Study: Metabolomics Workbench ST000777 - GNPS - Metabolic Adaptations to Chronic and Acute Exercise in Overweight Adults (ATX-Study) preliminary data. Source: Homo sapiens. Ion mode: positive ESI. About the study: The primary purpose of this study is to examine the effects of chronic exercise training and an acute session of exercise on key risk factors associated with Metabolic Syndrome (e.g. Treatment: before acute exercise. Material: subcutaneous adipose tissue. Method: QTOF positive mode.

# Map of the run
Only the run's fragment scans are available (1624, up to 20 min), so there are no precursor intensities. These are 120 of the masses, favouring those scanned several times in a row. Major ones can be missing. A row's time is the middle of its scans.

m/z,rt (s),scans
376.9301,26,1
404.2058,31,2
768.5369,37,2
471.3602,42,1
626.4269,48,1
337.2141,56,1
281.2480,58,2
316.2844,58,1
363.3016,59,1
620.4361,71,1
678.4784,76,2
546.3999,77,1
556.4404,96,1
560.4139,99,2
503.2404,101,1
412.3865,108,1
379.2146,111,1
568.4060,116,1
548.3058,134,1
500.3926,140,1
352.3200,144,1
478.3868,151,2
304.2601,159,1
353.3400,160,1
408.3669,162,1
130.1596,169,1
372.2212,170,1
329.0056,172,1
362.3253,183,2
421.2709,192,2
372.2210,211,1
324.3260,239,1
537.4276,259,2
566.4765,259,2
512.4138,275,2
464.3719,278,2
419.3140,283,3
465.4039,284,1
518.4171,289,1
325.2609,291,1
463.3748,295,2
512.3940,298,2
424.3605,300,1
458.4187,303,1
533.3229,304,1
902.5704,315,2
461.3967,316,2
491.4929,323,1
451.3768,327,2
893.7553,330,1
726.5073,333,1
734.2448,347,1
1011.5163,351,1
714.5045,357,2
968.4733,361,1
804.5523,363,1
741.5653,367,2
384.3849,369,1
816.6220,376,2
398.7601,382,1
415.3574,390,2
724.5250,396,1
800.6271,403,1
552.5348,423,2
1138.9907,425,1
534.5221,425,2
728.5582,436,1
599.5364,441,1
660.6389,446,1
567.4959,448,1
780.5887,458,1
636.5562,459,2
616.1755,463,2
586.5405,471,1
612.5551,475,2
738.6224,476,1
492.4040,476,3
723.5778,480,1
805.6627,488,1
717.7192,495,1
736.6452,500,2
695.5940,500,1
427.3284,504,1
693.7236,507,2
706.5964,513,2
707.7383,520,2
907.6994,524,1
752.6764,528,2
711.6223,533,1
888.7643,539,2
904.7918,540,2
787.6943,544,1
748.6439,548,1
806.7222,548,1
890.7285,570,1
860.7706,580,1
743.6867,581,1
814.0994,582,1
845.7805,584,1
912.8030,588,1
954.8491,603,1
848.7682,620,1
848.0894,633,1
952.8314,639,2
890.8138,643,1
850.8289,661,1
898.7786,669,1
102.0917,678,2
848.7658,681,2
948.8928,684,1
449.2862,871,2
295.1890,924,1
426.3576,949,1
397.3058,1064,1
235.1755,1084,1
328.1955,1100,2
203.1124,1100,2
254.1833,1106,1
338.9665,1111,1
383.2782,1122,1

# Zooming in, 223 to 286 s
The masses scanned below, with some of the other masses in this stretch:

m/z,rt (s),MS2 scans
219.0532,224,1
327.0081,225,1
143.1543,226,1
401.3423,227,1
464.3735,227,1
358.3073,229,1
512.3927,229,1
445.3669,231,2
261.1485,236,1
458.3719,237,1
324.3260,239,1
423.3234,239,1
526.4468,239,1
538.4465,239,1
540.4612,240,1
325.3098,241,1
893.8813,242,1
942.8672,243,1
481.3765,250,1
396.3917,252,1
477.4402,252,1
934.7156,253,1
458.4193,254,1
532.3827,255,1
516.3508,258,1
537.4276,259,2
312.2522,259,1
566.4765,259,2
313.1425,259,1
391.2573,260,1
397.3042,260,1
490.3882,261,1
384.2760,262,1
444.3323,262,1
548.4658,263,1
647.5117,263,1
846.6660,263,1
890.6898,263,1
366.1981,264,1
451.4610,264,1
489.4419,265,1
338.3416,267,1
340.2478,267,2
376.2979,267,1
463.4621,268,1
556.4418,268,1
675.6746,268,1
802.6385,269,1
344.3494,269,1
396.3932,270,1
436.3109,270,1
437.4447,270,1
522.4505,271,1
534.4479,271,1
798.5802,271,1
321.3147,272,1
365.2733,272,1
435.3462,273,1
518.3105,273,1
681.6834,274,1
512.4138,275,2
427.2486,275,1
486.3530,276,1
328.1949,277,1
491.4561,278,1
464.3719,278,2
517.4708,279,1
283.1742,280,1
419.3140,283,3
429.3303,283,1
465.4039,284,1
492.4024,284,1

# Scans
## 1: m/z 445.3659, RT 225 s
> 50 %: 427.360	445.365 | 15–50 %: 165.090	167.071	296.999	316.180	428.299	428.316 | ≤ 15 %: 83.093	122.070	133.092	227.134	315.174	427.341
Ion formula probably C29H49O3+. This scan alone may not settle the call.

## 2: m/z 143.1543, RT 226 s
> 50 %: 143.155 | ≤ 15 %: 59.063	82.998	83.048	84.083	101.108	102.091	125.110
C8H19N2+; most likely C8H18N2 as [M+H]+. No structure assigned.

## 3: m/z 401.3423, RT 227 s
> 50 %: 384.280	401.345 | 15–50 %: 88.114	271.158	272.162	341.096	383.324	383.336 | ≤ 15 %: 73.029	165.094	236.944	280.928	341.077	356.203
Ion formula probably C27H45O2+. This scan alone may not settle the call.

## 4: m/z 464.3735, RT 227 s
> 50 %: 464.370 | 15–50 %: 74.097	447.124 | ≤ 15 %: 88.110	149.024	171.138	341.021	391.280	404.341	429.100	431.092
Ion formula probably C28H50NO4+. This scan alone may not settle the call.

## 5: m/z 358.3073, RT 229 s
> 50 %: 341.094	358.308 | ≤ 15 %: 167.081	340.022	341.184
Ion formula probably C22H41NNaO+. This ion alone may not settle the call.

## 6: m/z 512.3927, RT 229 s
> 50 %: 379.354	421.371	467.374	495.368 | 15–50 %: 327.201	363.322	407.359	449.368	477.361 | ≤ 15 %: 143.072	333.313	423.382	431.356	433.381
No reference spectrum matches. Formula: undetermined. Neutral losses: NH3 to 495.368, CH3NO to 467.374.

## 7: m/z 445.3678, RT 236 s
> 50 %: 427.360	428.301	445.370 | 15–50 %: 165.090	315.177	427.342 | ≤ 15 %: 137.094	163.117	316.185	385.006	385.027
Ion formula probably C29H49O3+. This scan alone may not settle the call.

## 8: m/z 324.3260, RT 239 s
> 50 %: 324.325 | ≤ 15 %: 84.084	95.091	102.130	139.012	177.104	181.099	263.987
Ion formula probably C21H42NO+. This ion alone may not settle the call.

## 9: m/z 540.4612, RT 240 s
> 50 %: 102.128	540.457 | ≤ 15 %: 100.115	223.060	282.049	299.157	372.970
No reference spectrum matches. Candidate ion formulas, none certain: C32H62NO5+ 0.47. By mass alone: 102.128 C6H16N+.

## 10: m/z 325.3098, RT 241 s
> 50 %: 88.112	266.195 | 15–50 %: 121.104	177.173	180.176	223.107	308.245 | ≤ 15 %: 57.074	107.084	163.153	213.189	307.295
Ion formula probably C21H41O2+. This ion alone may not settle the call.

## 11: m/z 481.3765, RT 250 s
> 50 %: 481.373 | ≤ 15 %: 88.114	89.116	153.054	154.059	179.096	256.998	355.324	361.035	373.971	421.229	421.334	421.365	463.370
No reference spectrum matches. Formula: undetermined. Neutral losses: H2O to 463.370. By mass alone: 88.114 C5H14N+.

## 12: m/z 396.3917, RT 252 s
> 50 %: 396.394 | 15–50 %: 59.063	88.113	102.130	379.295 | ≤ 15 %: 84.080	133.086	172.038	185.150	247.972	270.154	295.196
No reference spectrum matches. Formula: undetermined. By mass alone: 88.113 C5H14N+, 84.080 C5H10N+. Possible markers: 84.080 (lysine or pipecolate immonium).

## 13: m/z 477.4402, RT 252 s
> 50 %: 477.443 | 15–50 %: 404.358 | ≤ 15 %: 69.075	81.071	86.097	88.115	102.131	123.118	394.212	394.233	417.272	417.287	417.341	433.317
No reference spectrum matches. Formula: undetermined. By mass alone: 86.097 C5H12N+, 81.071 C6H9+.

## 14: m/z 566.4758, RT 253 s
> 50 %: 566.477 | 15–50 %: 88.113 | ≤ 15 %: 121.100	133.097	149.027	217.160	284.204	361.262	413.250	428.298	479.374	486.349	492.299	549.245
Ion formula probably C34H64NO5+. Estimated probability 0.55.
Peaks:
566.477: precursor
479.374: C29H51O5+ (C5H13N lost)
217.160: C15H21O+
88.113: C5H14N+

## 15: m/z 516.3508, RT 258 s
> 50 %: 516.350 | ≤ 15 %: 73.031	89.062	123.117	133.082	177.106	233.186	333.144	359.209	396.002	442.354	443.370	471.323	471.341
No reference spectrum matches. Formula: undetermined. Neutral losses: C2H2O3 to 442.354. By mass alone: 123.117 C9H15+.

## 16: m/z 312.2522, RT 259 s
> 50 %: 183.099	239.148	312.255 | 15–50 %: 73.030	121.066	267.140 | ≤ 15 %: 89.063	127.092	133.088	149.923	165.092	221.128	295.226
Ion formula C18H34NO3+; adduct and structure open.

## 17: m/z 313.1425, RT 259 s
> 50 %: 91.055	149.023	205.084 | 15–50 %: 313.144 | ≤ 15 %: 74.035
Ion formula C19H21O4+; adduct and structure open. Estimated probability 1.00. Class: Benzene and substituted derivatives.
Peaks:
313.144: precursor
149.023: C8H5O3+
91.055: C7H7+

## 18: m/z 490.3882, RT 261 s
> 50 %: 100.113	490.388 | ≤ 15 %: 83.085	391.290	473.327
C30H52NO4+; most likely C30H51NO4 as [M+H]+. No structure assigned. Estimated probability 0.87.
Peaks:
490.388: precursor
100.113: C6H14N+
83.085: C6H11+

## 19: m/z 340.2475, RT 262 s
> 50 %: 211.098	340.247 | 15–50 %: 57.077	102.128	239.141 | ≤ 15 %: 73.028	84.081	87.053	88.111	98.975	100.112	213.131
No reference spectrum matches. Candidate ion formulas, none certain: C19H34NO4+ 0.59. Assuming C19H34NO4+: fragments: 211.098 C11H15O4+, 102.128 C6H16N+, 100.112 C6H14N+, 88.111 C5H14N+, 84.081 C5H10N+, 73.028 C3H5O2+.

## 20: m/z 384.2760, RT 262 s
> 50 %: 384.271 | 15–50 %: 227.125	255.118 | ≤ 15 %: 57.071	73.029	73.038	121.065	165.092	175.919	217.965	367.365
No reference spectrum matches. Formula: undetermined. By mass alone: 73.029 C3H5O2+, 57.071 C4H9+.

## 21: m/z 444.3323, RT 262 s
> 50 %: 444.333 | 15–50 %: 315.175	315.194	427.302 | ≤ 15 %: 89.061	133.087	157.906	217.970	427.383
Ion formula probably C24H46NO6+. This scan alone may not settle the call.

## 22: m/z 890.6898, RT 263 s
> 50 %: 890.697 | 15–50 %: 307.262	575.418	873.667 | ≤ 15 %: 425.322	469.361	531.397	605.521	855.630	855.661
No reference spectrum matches. Formula: undetermined. Neutral losses: NH3 to 873.667, H2O + NH3 to 855.661.

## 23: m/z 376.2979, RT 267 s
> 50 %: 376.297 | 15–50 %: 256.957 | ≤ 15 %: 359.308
Ion formula probably C22H43KNO+. This ion alone may not settle the call.

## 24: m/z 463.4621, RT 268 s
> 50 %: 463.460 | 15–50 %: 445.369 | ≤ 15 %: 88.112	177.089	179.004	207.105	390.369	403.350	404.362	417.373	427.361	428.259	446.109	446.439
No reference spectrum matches. Formula: undetermined. Neutral losses: NH3 to 446.439. By mass alone: 88.112 C5H14N+.

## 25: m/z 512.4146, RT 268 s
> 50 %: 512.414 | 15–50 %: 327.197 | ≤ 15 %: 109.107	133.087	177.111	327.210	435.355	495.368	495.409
Ion formula probably C26H58NO8+.

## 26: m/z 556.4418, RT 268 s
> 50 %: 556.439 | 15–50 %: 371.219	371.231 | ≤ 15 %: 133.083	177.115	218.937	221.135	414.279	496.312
Ion formula probably C28H62NO9+. This scan alone may not settle the call.

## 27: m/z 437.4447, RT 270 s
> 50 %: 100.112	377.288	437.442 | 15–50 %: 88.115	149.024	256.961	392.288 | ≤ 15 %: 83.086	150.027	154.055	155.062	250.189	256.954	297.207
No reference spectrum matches. Formula: undetermined. By mass alone: 100.112 C6H14N+, 83.086 C6H11+.

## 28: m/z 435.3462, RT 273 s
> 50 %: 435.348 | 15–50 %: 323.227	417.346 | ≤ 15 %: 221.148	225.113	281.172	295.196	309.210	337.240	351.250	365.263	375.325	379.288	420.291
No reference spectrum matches. Formula: undetermined. Neutral losses: C2H4O2 to 375.325.

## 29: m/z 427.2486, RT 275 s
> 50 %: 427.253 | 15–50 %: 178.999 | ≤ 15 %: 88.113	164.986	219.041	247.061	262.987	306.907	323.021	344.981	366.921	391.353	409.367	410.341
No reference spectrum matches. Formula: undetermined. By mass alone: 88.113 C5H14N+.

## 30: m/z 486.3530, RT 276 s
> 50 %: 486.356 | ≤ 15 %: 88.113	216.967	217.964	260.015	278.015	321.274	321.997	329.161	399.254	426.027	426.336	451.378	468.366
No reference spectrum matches. Formula: undetermined. Neutral losses: C2H4O2 to 426.336. By mass alone: 88.113 C5H14N+.

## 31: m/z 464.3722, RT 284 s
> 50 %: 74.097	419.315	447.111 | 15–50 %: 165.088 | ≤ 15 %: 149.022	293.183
Ion formula probably C28H50NO4+. Estimated probability 0.50.
Peaks:
419.315: C26H43O4+ (C2H7N lost)
149.022: C8H5O3+
74.097: C4H12N+

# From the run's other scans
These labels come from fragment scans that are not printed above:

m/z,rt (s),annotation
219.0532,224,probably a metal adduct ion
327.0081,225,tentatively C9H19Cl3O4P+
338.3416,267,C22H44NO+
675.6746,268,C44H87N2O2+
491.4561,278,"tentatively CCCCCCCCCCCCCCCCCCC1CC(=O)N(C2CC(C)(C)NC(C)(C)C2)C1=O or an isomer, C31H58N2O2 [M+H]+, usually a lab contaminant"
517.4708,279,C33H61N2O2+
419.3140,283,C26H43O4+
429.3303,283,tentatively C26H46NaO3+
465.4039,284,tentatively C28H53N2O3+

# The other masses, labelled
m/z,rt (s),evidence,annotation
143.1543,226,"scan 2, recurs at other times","probably C8H18N2 [M+H]+ (perhaps background, or a peak's tail)"
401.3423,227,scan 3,tentatively C27H45O2+
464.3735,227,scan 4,tentatively C28H50NO4+
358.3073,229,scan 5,tentatively C22H41NNaO+
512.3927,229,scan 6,unknown
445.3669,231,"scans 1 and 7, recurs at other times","tentatively C29H49O3+ (perhaps background, or a peak's tail)"
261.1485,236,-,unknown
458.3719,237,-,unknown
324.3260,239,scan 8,tentatively C21H42NO+
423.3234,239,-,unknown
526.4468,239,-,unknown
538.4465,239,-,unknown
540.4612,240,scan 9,unknown
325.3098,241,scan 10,tentatively C21H41O2+
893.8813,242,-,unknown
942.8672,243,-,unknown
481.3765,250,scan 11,unknown
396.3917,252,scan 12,unknown
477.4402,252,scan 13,unknown
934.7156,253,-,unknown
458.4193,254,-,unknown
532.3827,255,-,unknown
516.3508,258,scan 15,unknown
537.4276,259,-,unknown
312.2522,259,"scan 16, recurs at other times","probably C18H34NO3+ (perhaps background, or a peak's tail)"
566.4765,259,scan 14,tentatively C34H64NO5+
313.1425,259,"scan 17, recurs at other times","C19H21O4+ (perhaps background, or a peak's tail)"
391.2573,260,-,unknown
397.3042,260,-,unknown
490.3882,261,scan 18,probably C30H51NO4 [M+H]+
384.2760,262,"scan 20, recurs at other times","unknown (perhaps background, or a peak's tail)"
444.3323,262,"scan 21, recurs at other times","tentatively C24H46NO6+ (perhaps background, or a peak's tail)"
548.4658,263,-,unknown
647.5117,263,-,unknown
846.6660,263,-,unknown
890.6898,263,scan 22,unknown
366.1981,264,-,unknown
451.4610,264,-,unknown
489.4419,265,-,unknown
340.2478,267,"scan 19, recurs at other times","unknown (perhaps background, or a peak's tail)"
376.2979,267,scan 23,tentatively C22H43KNO+
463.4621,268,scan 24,unknown
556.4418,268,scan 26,tentatively C28H62NO9+
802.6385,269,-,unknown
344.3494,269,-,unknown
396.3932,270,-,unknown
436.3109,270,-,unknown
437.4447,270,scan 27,unknown
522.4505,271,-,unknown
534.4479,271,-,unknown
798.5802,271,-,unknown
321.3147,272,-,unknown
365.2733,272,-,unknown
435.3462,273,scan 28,unknown
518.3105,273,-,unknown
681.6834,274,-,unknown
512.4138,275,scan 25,tentatively C26H58NO8+
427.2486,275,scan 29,unknown
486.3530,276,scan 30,unknown
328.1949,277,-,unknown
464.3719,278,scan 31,tentatively C28H50NO4+
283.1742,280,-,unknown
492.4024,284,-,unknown